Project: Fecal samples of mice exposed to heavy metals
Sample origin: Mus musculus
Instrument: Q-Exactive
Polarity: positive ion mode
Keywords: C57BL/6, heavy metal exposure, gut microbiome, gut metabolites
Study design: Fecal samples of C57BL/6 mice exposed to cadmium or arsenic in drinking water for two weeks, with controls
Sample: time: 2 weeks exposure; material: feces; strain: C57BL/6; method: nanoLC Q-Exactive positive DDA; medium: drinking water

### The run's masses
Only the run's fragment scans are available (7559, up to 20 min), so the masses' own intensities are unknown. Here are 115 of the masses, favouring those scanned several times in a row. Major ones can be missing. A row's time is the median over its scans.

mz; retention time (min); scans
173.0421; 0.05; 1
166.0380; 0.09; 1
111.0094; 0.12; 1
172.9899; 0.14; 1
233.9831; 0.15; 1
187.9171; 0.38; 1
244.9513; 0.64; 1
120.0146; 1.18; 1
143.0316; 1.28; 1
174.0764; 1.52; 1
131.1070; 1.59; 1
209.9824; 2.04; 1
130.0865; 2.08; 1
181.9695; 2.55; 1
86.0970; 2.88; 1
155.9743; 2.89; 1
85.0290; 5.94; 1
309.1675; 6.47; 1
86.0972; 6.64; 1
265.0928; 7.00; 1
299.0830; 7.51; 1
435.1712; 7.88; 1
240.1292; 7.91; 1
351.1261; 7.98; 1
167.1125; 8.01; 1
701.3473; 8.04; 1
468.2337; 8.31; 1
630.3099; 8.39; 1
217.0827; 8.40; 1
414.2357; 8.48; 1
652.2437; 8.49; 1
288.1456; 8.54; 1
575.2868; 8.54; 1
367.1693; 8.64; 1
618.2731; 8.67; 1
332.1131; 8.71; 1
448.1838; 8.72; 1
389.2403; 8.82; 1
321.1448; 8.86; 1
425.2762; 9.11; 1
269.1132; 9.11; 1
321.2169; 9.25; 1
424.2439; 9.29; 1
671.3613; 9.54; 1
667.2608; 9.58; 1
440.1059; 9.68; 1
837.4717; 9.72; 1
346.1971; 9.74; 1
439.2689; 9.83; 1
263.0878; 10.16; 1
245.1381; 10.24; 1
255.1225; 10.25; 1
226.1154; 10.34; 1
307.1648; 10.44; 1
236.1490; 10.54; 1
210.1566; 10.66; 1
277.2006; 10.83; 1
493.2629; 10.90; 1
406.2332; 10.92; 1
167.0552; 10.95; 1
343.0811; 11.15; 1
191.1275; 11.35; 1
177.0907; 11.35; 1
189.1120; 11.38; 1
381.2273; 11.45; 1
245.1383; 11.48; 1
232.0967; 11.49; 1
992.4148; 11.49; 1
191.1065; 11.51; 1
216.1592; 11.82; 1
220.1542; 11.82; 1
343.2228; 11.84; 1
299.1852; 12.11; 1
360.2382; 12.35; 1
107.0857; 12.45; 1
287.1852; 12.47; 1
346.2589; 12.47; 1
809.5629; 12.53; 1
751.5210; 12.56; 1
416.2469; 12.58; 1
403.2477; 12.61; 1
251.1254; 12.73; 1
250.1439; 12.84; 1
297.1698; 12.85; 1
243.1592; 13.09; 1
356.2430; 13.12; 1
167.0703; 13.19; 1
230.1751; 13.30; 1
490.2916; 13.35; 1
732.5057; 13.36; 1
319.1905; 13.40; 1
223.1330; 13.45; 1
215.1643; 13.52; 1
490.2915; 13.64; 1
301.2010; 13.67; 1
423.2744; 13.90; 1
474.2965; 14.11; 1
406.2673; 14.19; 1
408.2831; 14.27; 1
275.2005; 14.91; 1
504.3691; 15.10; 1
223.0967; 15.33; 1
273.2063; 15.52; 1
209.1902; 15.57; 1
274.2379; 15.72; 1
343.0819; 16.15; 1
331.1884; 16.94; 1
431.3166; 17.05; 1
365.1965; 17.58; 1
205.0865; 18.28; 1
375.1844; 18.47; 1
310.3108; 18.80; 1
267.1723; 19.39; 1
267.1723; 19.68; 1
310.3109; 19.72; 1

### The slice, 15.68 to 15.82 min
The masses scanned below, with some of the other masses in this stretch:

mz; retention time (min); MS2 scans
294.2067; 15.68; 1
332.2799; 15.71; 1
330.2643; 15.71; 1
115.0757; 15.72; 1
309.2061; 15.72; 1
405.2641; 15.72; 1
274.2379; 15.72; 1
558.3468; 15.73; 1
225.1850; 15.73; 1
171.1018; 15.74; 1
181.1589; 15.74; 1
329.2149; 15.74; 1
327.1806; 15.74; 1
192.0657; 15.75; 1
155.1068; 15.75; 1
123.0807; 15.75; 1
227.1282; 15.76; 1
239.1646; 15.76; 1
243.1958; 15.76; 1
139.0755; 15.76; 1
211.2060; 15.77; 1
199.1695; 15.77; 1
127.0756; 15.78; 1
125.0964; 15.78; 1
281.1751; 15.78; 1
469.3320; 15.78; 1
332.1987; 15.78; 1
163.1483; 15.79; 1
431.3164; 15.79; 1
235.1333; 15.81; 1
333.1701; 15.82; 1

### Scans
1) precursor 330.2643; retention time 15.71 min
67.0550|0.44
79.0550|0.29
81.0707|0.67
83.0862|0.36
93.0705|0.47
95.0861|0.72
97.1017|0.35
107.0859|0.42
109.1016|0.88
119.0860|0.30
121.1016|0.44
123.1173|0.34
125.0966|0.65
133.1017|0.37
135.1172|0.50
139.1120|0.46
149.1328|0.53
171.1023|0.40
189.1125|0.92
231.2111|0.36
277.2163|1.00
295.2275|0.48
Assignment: Ion C18H36NO4+, likely [M+NH4]+ of C18H32O4; structure open. Estimated probability 0.98.
Fragment ions: m/z 67.0550 C5H7+; m/z 79.0550 C6H7+; m/z 81.0707 C6H9+; m/z 83.0862 C6H11+; m/z 93.0705 C7H9+; m/z 95.0861 C7H11+; m/z 97.1017 C7H13+; m/z 107.0859 C8H11+; m/z 109.1016 C8H13+; m/z 119.0860 C9H11+; m/z 121.1016 C9H13+; m/z 123.1173 C9H15+; m/z 125.0966 C8H13O+; m/z 133.1017 C10H13+; m/z 135.1172 C10H15+; m/z 139.1120 C9H15O+; m/z 149.1328 C11H17+; m/z 171.1023 C9H15O3+; m/z 189.1125 C9H17O4+; m/z 231.2111 C17H27+; m/z 277.2163 C18H29O2+ (2 H2O + NH3 lost); m/z 295.2275 C18H31O3+ (H2O + NH3 lost)

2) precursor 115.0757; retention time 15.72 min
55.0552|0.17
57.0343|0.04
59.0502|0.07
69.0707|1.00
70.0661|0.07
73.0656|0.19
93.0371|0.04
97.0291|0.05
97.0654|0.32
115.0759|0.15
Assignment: Ion C6H11O2+, likely [M+H]+ of C6H10O2; structure open. Estimated probability 0.99. Likely class: Lactones.
Fragment ions: m/z 55.0552 C4H7+ (C2H4O2 lost); m/z 57.0343 C3H5O+ (C3H6O lost); m/z 59.0502 C3H7O+ (C3H4O lost); m/z 69.0707 C5H9+ (CH2O2 lost); m/z 73.0656 C4H9O+ (C2H2O lost); m/z 97.0654 C6H9O+ (H2O lost); m/z 115.0759 C6H11O2+ precursor

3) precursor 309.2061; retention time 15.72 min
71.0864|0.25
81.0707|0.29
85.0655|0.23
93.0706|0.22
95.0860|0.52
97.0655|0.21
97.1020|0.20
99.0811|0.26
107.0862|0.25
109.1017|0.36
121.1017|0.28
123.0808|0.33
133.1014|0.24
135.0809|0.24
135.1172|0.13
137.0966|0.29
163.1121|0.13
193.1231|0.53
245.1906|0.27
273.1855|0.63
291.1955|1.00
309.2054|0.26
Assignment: Ion formula C18H29O4+; adduct and structure open. Estimated probability 1.00.
Fragment ions: m/z 71.0864 C5H11+; m/z 81.0707 C6H9+; m/z 85.0655 C5H9O+; m/z 93.0706 C7H9+; m/z 95.0860 C7H11+; m/z 97.0655 C6H9O+; m/z 97.1020 C7H13+; m/z 99.0811 C6H11O+; m/z 107.0862 C8H11+; m/z 109.1017 C8H13+; m/z 121.1017 C9H13+; m/z 123.0808 C8H11O+; m/z 133.1014 C10H13+; m/z 135.0809 C9H11O+; m/z 135.1172 C10H15+; m/z 137.0966 C9H13O+; m/z 163.1121 C11H15O+; m/z 193.1231 C12H17O2+; m/z 245.1906 C17H25O+ (CH2O2 + H2O lost); m/z 273.1855 C18H25O2+ (2 H2O lost); m/z 291.1955 C18H27O3+ (H2O lost); m/z 309.2054 C18H29O4+ precursor

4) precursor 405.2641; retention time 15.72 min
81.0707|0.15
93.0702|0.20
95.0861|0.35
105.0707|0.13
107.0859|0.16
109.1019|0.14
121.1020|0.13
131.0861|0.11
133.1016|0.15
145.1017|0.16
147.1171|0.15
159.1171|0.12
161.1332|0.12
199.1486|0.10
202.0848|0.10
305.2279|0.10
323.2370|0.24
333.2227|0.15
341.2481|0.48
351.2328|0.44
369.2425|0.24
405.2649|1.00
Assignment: Ion C24H37O5+, likely [M+H]+ of C24H36O5; structure open. Estimated probability 0.86. Likely class: Steroids and steroid derivatives.
Fragment ions: m/z 81.0707 C6H9+; m/z 93.0702 C7H9+; m/z 95.0861 C7H11+; m/z 105.0707 C8H9+; m/z 107.0859 C8H11+; m/z 109.1019 C8H13+; m/z 121.1020 C9H13+; m/z 131.0861 C10H11+; m/z 133.1016 C10H13+; m/z 145.1017 C11H13+; m/z 147.1171 C11H15+; m/z 159.1171 C12H15+; m/z 161.1332 C12H17+; m/z 199.1486 C15H19+; m/z 305.2279 C23H29+; m/z 323.2370 C23H31O+; m/z 333.2227 C24H29O+; m/z 341.2481 C23H33O2+ (CH2O2 + H2O lost); m/z 351.2328 C24H31O2+ (3 H2O lost); m/z 369.2425 C24H33O3+ (2 H2O lost); m/z 405.2649 C24H37O5+ precursor
Structure candidates for C24H36O5 [M+H]+, most likely first: 6,7-diketolithocholic acid, CC(CCC(=O)O)C1CCC2C3C(=O)C(=O)C4CC(O)CCC4(C)C3CCC12C, p=0.05; CC(CCC(=O)O)C1CCC2C3CCC4CC(O)C(=O)C(=O)C4(C)C3CCC12C, p=0.04; 2beta,3beta-Dihydroxy-6-oxo-5alpha-chol-7-en-24-oic acid, CC(CCC(=O)O)C1CCC2C3=CC(=O)C4CC(O)C(O)CC4(C)C3CCC21C, p=0.04; other, p=0.87

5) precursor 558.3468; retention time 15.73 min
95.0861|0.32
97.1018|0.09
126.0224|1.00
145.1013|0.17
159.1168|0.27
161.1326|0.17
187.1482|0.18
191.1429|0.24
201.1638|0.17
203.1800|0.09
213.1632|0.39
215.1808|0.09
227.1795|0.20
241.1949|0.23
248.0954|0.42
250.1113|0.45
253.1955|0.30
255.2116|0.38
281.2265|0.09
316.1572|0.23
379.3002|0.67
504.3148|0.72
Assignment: Ion C29H52NO7S+, likely [M+H]+ of C29H51NO7S; structure open. Estimated probability 0.93. Likely class: Steroids and steroid derivatives.
Fragment ions: m/z 95.0861 C7H11+; m/z 97.1018 C7H13+; m/z 126.0224 C2H8NO3S+; m/z 145.1013 C11H13+; m/z 159.1168 C12H15+; m/z 161.1326 C12H17+; m/z 187.1482 C14H19+; m/z 191.1429 C13H19O+; m/z 201.1638 C15H21+; m/z 203.1800 C15H23+; m/z 215.1808 C16H23+; m/z 227.1795 C17H23+; m/z 241.1949 C18H25+; m/z 248.0954 C10H18NO4S+; m/z 250.1113 C10H20NO4S+; m/z 253.1955 C19H25+; m/z 255.2116 C19H27+; m/z 281.2265 C21H29+; m/z 316.1572 C15H26NO4S+; m/z 379.3002 C27H39O+; m/z 504.3148 C29H46NO4S+ (3 H2O lost)

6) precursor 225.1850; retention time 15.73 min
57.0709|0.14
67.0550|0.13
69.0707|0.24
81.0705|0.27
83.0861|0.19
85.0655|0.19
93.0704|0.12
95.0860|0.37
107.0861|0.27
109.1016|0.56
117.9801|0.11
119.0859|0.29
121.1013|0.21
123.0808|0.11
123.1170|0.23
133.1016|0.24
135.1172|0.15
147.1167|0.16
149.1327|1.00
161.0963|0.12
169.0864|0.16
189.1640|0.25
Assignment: Ion formula C14H25O2+; adduct and structure open. Estimated probability 1.00.
Fragment ions: m/z 57.0709 C4H9+; m/z 67.0550 C5H7+; m/z 69.0707 C5H9+; m/z 81.0705 C6H9+; m/z 83.0861 C6H11+; m/z 85.0655 C5H9O+; m/z 93.0704 C7H9+; m/z 95.0860 C7H11+; m/z 107.0861 C8H11+; m/z 109.1016 C8H13+; m/z 119.0859 C9H11+; m/z 121.1013 C9H13+; m/z 123.0808 C8H11O+; m/z 123.1170 C9H15+; m/z 135.1172 C10H15+ (C4H10O2 lost); m/z 147.1167 C11H15+; m/z 149.1327 C11H17+ (C3H8O2 lost); m/z 189.1640 C14H21+ (2 H2O lost)

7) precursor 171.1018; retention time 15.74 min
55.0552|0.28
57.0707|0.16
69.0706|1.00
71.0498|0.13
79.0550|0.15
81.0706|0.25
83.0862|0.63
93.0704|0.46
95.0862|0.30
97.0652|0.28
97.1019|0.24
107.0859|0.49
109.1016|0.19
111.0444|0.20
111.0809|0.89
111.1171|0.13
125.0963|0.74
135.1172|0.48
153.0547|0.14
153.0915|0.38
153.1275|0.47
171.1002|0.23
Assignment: Ion formula C9H15O3+; adduct and structure open. Estimated probability 1.00.
Fragment ions: m/z 55.0552 C4H7+; m/z 57.0707 C4H9+; m/z 69.0706 C5H9+; m/z 71.0498 C4H7O+; m/z 79.0550 C6H7+ (C3H8O3 lost); m/z 81.0706 C6H9+ (C3H6O3 lost); m/z 83.0862 C6H11+ (C3H4O3 lost); m/z 93.0704 C7H9+ (C2H6O3 lost); m/z 95.0862 C7H11+ (C2H4O3 lost); m/z 97.0652 C6H9O+ (C3H6O2 lost); m/z 97.1019 C7H13+ (C2H2O3 lost); m/z 107.0859 C8H11+ (CH2O2 + H2O lost); m/z 109.1016 C8H13+ (CH2O3 lost); m/z 111.0444 C6H7O2+ (C3H8O lost); m/z 111.0809 C7H11O+ (C2H4O2 lost); m/z 125.0963 C8H13O+ (CH2O2 lost); m/z 153.0915 C9H13O2+ (H2O lost)

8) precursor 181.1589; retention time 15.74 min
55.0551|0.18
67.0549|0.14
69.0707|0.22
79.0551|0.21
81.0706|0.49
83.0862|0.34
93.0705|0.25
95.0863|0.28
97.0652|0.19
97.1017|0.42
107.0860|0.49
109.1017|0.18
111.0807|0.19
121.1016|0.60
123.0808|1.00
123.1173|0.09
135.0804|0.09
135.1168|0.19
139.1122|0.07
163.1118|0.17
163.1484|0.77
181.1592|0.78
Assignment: Ion formula C12H21O+; adduct and structure open. Estimated probability 1.00.
Fragment ions: m/z 55.0551 C4H7+; m/z 67.0549 C5H7+; m/z 69.0707 C5H9+; m/z 79.0551 C6H7+; m/z 81.0706 C6H9+; m/z 83.0862 C6H11+ (C6H10O lost); m/z 93.0705 C7H9+ (C5H12O lost); m/z 95.0863 C7H11+ (C5H10O lost); m/z 97.0652 C6H9O+ (C6H12 lost); m/z 97.1017 C7H13+ (C5H8O lost); m/z 107.0860 C8H11+ (C4H10O lost); m/z 109.1017 C8H13+ (C4H8O lost); m/z 111.0807 C7H11O+ (C5H10 lost); m/z 121.1016 C9H13+ (C3H8O lost); m/z 123.0808 C8H11O+ (C4H10 lost); m/z 123.1173 C9H15+ (C3H6O lost); m/z 135.1168 C10H15+ (C2H6O lost); m/z 139.1122 C9H15O+ (C3H6 lost); m/z 163.1484 C12H19+ (H2O lost); m/z 181.1592 C12H21O+ precursor

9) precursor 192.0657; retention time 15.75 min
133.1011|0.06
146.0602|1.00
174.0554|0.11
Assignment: Tentatively (2-oxo-2,3-dihydro-1H-indol-3-yl)acetic acid, O=C(O)CC1C(O)=Nc2ccccc21 or a related isomer (C10H9NO3, [M+H]+). Estimated probability 0.67. Likely class: Indoles and derivatives.
Fragment ions: m/z 146.0602 C9H8NO+ (CH2O2 lost); m/z 174.0554 C10H8NO2+ (H2O lost)
Structure candidates for C10H9NO3 [M+H]+, most likely first: (2-oxo-2,3-dihydro-1H-indol-3-yl)acetic acid, O=C(O)CC1C(O)=Nc2ccccc21, p=0.38; 4-hydroxy-1,2-dihydroquinoline-2-carboxylic acid, O=C(O)C1C=C(O)c2ccccc2N1, p=0.03; other, p=0.59

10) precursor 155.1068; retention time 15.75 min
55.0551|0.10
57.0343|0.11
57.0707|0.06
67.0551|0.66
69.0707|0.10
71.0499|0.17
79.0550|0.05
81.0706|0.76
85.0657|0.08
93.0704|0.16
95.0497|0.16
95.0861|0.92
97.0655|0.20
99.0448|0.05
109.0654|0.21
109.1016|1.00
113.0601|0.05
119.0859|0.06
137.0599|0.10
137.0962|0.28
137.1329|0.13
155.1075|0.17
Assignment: Ion C9H15O2+, likely [M+H]+ of C9H14O2; structure open. Estimated probability 0.82.
Fragment ions: m/z 55.0551 C4H7+; m/z 57.0343 C3H5O+ (C6H10O lost); m/z 57.0707 C4H9+ (C5H6O2 lost); m/z 67.0551 C5H7+ (C4H8O2 lost); m/z 69.0707 C5H9+ (C4H6O2 lost); m/z 71.0499 C4H7O+ (C5H8O lost); m/z 79.0550 C6H7+ (C3H8O2 lost); m/z 81.0706 C6H9+ (C3H6O2 lost); m/z 85.0657 C5H9O+ (C4H6O lost); m/z 93.0704 C7H9+ (C2H6O2 lost); m/z 95.0497 C6H7O+ (C3H8O lost); m/z 95.0861 C7H11+ (C2H4O2 lost); m/z 97.0655 C6H9O+ (C3H6O lost); m/z 99.0448 C5H7O2+ (C4H8 lost); m/z 109.0654 C7H9O+ (C2H6O lost); m/z 109.1016 C8H13+ (CH2O2 lost); m/z 113.0601 C6H9O2+ (C3H6 lost); m/z 119.0859 C9H11+ (2 H2O lost); m/z 137.0962 C9H13O+ (H2O lost); m/z 155.1075 C9H15O2+ precursor
Structure candidates for C9H14O2 [M+H]+, most likely first: 5-pent-1-enyloxolan-2-one, CCCC=CC1CCC(=O)O1, p=0.21; other, p=0.79

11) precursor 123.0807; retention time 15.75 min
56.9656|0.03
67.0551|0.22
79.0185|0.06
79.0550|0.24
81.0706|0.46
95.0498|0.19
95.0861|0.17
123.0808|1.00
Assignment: Ion C8H11O+, likely [M+H]+ of C8H10O; structure open. Estimated probability 0.99.
Fragment ions: m/z 67.0551 C5H7+ (C3H4O lost); m/z 79.0185 C5H3O+ (C3H8 lost); m/z 79.0550 C6H7+ (C2H4O lost); m/z 81.0706 C6H9+ (C2H2O lost); m/z 95.0498 C6H7O+ (C2H4 lost); m/z 95.0861 C7H11+ (CO lost); m/z 123.0808 C8H11O+ precursor
Structure candidates for C8H10O [M+H]+, most likely first: 4-Ethylphenol, CCc1ccc(O)cc1, p=0.07; 1-Phenylethanol, CC(O)c1ccccc1, p=0.07; 2-Ethylphenol, CCc1ccccc1O, p=0.04; 2-Methylbenzyl alcohol, Cc1ccccc1CO, p=0.03; other, p=0.79

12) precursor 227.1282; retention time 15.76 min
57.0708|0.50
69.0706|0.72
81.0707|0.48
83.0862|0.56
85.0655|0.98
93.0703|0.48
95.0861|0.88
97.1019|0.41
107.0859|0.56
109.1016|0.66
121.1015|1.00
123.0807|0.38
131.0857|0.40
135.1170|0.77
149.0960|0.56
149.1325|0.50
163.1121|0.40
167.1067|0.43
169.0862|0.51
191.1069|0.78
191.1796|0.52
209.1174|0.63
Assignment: Ion C12H19O4+, likely [M+H]+ of C12H18O4; structure open. Estimated probability 0.91.
Fragment ions: m/z 57.0708 C4H9+; m/z 69.0706 C5H9+; m/z 81.0707 C6H9+; m/z 83.0862 C6H11+; m/z 85.0655 C5H9O+; m/z 93.0703 C7H9+; m/z 95.0861 C7H11+; m/z 97.1019 C7H13+; m/z 107.0859 C8H11+; m/z 109.1016 C8H13+; m/z 121.1015 C9H13+; m/z 123.0807 C8H11O+; m/z 131.0857 C10H11+; m/z 135.1170 C10H15+ (C2H4O4 lost); m/z 149.0960 C10H13O+ (C2H6O3 lost); m/z 149.1325 C11H17+ (CH2O4 lost); m/z 163.1121 C11H15O+ (CH2O2 + H2O lost); m/z 167.1067 C10H15O2+ (C2H4O2 lost); m/z 169.0862 C9H13O3+ (C3H6O lost); m/z 191.1069 C12H15O2+ (2 H2O lost); m/z 209.1174 C12H17O3+ (H2O lost)

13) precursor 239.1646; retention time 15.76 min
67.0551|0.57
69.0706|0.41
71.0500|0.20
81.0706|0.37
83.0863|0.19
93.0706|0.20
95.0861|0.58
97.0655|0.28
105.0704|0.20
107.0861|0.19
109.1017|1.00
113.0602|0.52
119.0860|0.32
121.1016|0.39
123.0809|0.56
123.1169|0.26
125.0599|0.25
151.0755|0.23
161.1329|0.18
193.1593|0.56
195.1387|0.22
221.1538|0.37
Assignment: Ion formula C14H23O3+; adduct and structure open. Estimated probability 1.00.
Fragment ions: m/z 67.0551 C5H7+; m/z 69.0706 C5H9+; m/z 71.0500 C4H7O+; m/z 81.0706 C6H9+; m/z 83.0863 C6H11+; m/z 93.0706 C7H9+; m/z 95.0861 C7H11+; m/z 97.0655 C6H9O+; m/z 105.0704 C8H9+; m/z 107.0861 C8H11+; m/z 109.1017 C8H13+; m/z 113.0602 C6H9O2+; m/z 119.0860 C9H11+; m/z 121.1016 C9H13+; m/z 123.0809 C8H11O+; m/z 123.1169 C9H15+; m/z 125.0599 C7H9O2+; m/z 151.0755 C9H11O2+ (C5H12O lost); m/z 161.1329 C12H17+ (C2H6O3 lost); m/z 193.1593 C13H21O+ (CH2O2 lost); m/z 195.1387 C12H19O2+ (C2H4O lost); m/z 221.1538 C14H21O2+ (H2O lost)

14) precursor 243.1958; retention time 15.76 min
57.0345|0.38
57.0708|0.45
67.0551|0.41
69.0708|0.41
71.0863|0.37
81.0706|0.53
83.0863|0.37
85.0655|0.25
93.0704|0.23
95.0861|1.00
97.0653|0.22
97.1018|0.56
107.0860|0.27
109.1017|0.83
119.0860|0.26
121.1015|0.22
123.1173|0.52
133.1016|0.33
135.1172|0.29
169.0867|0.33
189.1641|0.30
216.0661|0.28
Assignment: Level 3: related to FA 18:2;O, with -C4H6 (-54.0470 Da). (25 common, 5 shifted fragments) Formula C14H26O3, [M+H]+. The link is tentative.
Fragment ions: m/z 57.0345 C3H5O+; m/z 57.0708 C4H9+; m/z 67.0551 C5H7+; m/z 69.0708 C5H9+; m/z 71.0863 C5H11+; m/z 81.0706 C6H9+; m/z 83.0863 C6H11+; m/z 85.0655 C5H9O+; m/z 93.0704 C7H9+; m/z 95.0861 C7H11+; m/z 97.0653 C6H9O+; m/z 97.1018 C7H13+; m/z 107.0860 C8H11+; m/z 109.1017 C8H13+; m/z 119.0860 C9H11+; m/z 121.1015 C9H13+; m/z 123.1173 C9H15+; m/z 133.1016 C10H13+; m/z 189.1641 C14H21+ (3 H2O lost)

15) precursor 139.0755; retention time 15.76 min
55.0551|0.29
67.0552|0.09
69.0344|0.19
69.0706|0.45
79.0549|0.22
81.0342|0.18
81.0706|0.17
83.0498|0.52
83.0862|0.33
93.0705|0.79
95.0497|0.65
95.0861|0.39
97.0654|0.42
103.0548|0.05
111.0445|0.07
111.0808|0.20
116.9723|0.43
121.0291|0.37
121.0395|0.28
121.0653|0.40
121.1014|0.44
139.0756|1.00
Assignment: Ion formula C8H11O2+; adduct and structure open. Estimated probability 1.00.
Fragment ions: m/z 55.0551 C4H7+ (C4H4O2 lost); m/z 67.0552 C5H7+ (C3H4O2 lost); m/z 69.0344 C4H5O+ (C4H6O lost); m/z 69.0706 C5H9+ (C3H2O2 lost); m/z 79.0549 C6H7+ (C2H4O2 lost); m/z 81.0342 C5H5O+ (C3H6O lost); m/z 81.0706 C6H9+ (C2H2O2 lost); m/z 83.0498 C5H7O+ (C3H4O lost); m/z 83.0862 C6H11+ (C2O2 lost); m/z 93.0705 C7H9+ (CH2O2 lost); m/z 95.0497 C6H7O+ (C2H4O lost); m/z 95.0861 C7H11+ (CO2 lost); m/z 97.0654 C6H9O+ (C2H2O lost); m/z 103.0548 C8H7+ (2 H2O lost); m/z 111.0445 C6H7O2+ (C2H4 lost); m/z 111.0808 C7H11O+ (CO lost); m/z 121.0653 C8H9O+ (H2O lost); m/z 139.0756 C8H11O2+ precursor

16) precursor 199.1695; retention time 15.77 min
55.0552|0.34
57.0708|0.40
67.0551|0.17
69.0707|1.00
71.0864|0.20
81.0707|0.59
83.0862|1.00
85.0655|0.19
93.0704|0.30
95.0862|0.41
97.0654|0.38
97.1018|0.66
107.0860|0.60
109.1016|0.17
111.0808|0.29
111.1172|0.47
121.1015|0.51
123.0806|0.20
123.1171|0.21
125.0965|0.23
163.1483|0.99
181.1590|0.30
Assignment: Ion C12H23O2+, likely [M+H]+ of C12H22O2; structure open. Estimated probability 0.95.
Fragment ions: m/z 55.0552 C4H7+; m/z 57.0708 C4H9+; m/z 67.0551 C5H7+; m/z 69.0707 C5H9+; m/z 71.0864 C5H11+; m/z 81.0707 C6H9+; m/z 83.0862 C6H11+; m/z 85.0655 C5H9O+; m/z 93.0704 C7H9+; m/z 95.0862 C7H11+; m/z 97.0654 C6H9O+; m/z 97.1018 C7H13+; m/z 107.0860 C8H11+; m/z 109.1016 C8H13+ (C4H10O2 lost); m/z 111.0808 C7H11O+ (C5H12O lost); m/z 111.1172 C8H15+ (C4H8O2 lost); m/z 121.1015 C9H13+; m/z 123.1171 C9H15+ (C3H8O2 lost); m/z 125.0965 C8H13O+ (C4H10O lost); m/z 163.1483 C12H19+ (2 H2O lost); m/z 181.1590 C12H21O+ (H2O lost)
Structure candidates for C12H22O2 [M+H]+, most likely first: 5-Dodecanolide, CCCCCCCC1CCCC(=O)O1, p=0.06; oct-7-enyl 2-methylpropanoate, C=CCCCCCCOC(=O)C(C)C, p=0.04; other, p=0.90

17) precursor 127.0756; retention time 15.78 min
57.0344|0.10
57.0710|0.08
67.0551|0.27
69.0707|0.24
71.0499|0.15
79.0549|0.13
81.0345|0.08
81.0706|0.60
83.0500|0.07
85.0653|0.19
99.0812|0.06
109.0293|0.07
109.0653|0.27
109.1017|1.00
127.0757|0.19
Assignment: Ion C7H11O2+, likely [M+H]+ of C7H10O2; structure open. Estimated probability 0.88.
Fragment ions: m/z 57.0344 C3H5O+ (C4H6O lost); m/z 57.0710 C4H9+ (C3H2O2 lost); m/z 67.0551 C5H7+ (C2H4O2 lost); m/z 69.0707 C5H9+ (C2H2O2 lost); m/z 71.0499 C4H7O+ (C3H4O lost); m/z 79.0549 C6H7+ (CH4O2 lost); m/z 81.0345 C5H5O+ (C2H6O lost); m/z 81.0706 C6H9+ (CH2O2 lost); m/z 83.0500 C5H7O+ (C2H4O lost); m/z 85.0653 C5H9O+ (C2H2O lost); m/z 99.0812 C6H11O+ (CO lost); m/z 109.0653 C7H9O+ (H2O lost); m/z 127.0757 C7H11O2+ precursor

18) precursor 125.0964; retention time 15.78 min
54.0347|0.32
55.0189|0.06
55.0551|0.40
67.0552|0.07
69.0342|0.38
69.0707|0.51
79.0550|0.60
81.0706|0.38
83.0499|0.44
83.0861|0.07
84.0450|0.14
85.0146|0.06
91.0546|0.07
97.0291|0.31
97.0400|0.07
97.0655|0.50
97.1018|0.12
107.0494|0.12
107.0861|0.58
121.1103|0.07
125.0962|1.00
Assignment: Ion formula C8H13O+; adduct and structure open. Estimated probability 0.99.
Fragment ions: m/z 55.0189 C3H3O+ (C5H10 lost); m/z 55.0551 C4H7+ (C4H6O lost); m/z 67.0552 C5H7+ (C3H6O lost); m/z 69.0342 C4H5O+ (C4H8 lost); m/z 69.0707 C5H9+ (C3H4O lost); m/z 79.0550 C6H7+ (C2H6O lost); m/z 81.0706 C6H9+ (C2H4O lost); m/z 83.0499 C5H7O+ (C3H6 lost); m/z 83.0861 C6H11+ (C2H2O lost); m/z 91.0546 C7H7+; m/z 97.0655 C6H9O+ (C2H4 lost); m/z 97.1018 C7H13+ (CO lost); m/z 107.0861 C8H11+ (H2O lost); m/z 125.0962 C8H13O+ precursor

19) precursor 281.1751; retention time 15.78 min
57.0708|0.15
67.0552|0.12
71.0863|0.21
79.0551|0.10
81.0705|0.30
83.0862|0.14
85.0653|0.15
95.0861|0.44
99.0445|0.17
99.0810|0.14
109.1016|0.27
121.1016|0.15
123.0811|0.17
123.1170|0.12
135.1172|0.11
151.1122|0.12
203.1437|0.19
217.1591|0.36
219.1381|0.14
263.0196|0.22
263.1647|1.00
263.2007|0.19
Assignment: Ion formula C16H25O4+; adduct and structure open. Estimated probability 1.00.
Fragment ions: m/z 57.0708 C4H9+; m/z 67.0552 C5H7+; m/z 71.0863 C5H11+; m/z 79.0551 C6H7+; m/z 81.0705 C6H9+; m/z 83.0862 C6H11+; m/z 85.0653 C5H9O+; m/z 95.0861 C7H11+; m/z 99.0445 C5H7O2+; m/z 99.0810 C6H11O+; m/z 109.1016 C8H13+; m/z 121.1016 C9H13+; m/z 123.0811 C8H11O+; m/z 123.1170 C9H15+; m/z 135.1172 C10H15+; m/z 151.1122 C10H15O+; m/z 203.1437 C14H19O+ (C2H6O3 lost); m/z 217.1591 C15H21O+ (CH2O2 + H2O lost); m/z 219.1381 C14H19O2+ (C2H6O2 lost); m/z 263.1647 C16H23O3+ (H2O lost)

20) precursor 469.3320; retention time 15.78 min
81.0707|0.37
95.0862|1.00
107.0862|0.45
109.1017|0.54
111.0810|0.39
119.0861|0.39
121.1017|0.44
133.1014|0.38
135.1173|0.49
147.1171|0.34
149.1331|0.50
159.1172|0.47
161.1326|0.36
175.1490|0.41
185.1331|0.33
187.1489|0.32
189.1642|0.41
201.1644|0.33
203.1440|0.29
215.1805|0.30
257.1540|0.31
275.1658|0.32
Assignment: Ion formula C30H45O4+; adduct and structure open. Estimated probability 1.00. Likely class: Prenol lipids.
Fragment ions: m/z 81.0707 C6H9+; m/z 95.0862 C7H11+; m/z 107.0862 C8H11+; m/z 109.1017 C8H13+; m/z 111.0810 C7H11O+; m/z 119.0861 C9H11+; m/z 121.1017 C9H13+; m/z 133.1014 C10H13+; m/z 135.1173 C10H15+; m/z 147.1171 C11H15+; m/z 149.1331 C11H17+; m/z 159.1172 C12H15+; m/z 161.1326 C12H17+; m/z 175.1490 C13H19+; m/z 185.1331 C14H17+; m/z 187.1489 C14H19+; m/z 189.1642 C14H21+; m/z 201.1644 C15H21+; m/z 203.1440 C14H19O+; m/z 215.1805 C16H23+; m/z 257.1540 C17H21O2+; m/z 275.1658 C17H23O3+

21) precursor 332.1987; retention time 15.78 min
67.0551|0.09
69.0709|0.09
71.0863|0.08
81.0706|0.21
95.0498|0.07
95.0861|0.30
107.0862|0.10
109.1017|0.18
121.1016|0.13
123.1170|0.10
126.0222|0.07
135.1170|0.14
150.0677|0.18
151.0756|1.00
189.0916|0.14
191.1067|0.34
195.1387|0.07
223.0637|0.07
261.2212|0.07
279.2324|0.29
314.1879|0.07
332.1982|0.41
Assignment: By mass alone: 135.1170 C10H15+, 123.1170 C9H15+, 121.1016 C9H13+, 109.1017 C8H13+, 107.0862 C8H11+, 95.0861 C7H11+, 95.0498 C6H7O+, 81.0706 C6H9+, 71.0863 C5H11+, 69.0709 C5H9+, 67.0551 C5H7+. Ranked ion formulas (unconfirmed): C16H31NO4P+ 0.13. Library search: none.

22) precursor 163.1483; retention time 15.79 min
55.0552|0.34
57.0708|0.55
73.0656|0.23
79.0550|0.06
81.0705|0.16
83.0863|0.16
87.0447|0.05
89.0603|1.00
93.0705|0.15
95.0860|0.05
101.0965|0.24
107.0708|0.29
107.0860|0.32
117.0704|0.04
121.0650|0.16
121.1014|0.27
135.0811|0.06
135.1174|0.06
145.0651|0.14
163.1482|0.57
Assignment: Ion formula C12H19+; adduct and structure open. Possibly formed in the source.

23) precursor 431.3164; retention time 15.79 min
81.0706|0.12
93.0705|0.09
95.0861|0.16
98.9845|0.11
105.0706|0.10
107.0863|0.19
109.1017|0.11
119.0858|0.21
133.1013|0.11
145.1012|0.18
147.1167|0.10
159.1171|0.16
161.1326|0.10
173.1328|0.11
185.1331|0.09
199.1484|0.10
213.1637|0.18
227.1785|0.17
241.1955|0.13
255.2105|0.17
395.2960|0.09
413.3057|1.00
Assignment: Ion formula C27H43O4+; adduct and structure open. Estimated probability 1.00. Likely class: Steroids and steroid derivatives.
Fragment ions: m/z 81.0706 C6H9+; m/z 93.0705 C7H9+; m/z 95.0861 C7H11+; m/z 105.0706 C8H9+; m/z 107.0863 C8H11+; m/z 109.1017 C8H13+; m/z 119.0858 C9H11+; m/z 133.1013 C10H13+; m/z 145.1012 C11H13+; m/z 147.1167 C11H15+; m/z 159.1171 C12H15+; m/z 161.1326 C12H17+; m/z 173.1328 C13H17+; m/z 185.1331 C14H17+; m/z 199.1484 C15H19+; m/z 213.1637 C16H21+; m/z 241.1955 C18H25+; m/z 255.2105 C19H27+; m/z 395.2960 C27H39O2+ (2 H2O lost); m/z 413.3057 C27H41O3+ (H2O lost)

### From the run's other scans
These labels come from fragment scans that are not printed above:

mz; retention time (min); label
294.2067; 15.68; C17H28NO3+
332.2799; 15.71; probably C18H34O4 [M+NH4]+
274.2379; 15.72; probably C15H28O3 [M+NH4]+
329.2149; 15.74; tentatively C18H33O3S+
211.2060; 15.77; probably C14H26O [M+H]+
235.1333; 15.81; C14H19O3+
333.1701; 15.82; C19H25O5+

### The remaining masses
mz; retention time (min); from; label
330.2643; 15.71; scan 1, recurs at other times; probably C18H32O4 [M+NH4]+ (perhaps background, or a peak's tail)
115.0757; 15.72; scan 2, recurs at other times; probably C6H10O2 [M+H]+ (perhaps background, or a peak's tail)
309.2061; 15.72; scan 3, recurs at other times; C18H29O4+ (perhaps background, or a peak's tail)
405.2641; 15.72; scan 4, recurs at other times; probably C24H36O5 [M+H]+ (perhaps background, or a peak's tail)
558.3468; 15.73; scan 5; probably C29H51NO7S [M+H]+
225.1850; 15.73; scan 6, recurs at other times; C14H25O2+ (perhaps background, or a peak's tail)
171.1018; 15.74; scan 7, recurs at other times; C9H15O3+ (perhaps background, or a peak's tail)
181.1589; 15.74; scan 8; C12H21O+
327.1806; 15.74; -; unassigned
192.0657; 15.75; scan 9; tentatively (2-oxo-2,3-dihydro-1H-indol-3-yl)acetic acid or an isomer, C10H9NO3 [M+H]+
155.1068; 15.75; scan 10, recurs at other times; probably C9H14O2 [M+H]+ (perhaps background, or a peak's tail)
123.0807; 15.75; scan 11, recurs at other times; probably C8H10O [M+H]+ (perhaps background, or a peak's tail)
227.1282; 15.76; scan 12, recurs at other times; probably C12H18O4 [M+H]+ (perhaps background, or a peak's tail)
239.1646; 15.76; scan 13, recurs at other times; C14H23O3+ (perhaps background, or a peak's tail)
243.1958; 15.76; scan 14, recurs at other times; probably C14H26O3 [M+H]+ (perhaps background, or a peak's tail)
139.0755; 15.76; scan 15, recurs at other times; C8H11O2+ (perhaps background, or a peak's tail)
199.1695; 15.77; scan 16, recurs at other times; probably C12H22O2 [M+H]+ (perhaps background, or a peak's tail)
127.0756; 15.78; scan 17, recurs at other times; probably C7H10O2 [M+H]+ (perhaps background, or a peak's tail)
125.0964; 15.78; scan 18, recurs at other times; C8H13O+ (perhaps background, or a peak's tail)
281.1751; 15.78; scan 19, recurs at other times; C16H25O4+ (perhaps background, or a peak's tail)
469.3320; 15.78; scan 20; C30H45O4+
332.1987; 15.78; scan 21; unassigned
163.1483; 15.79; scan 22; probably C12H19+
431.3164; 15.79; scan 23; C27H43O4+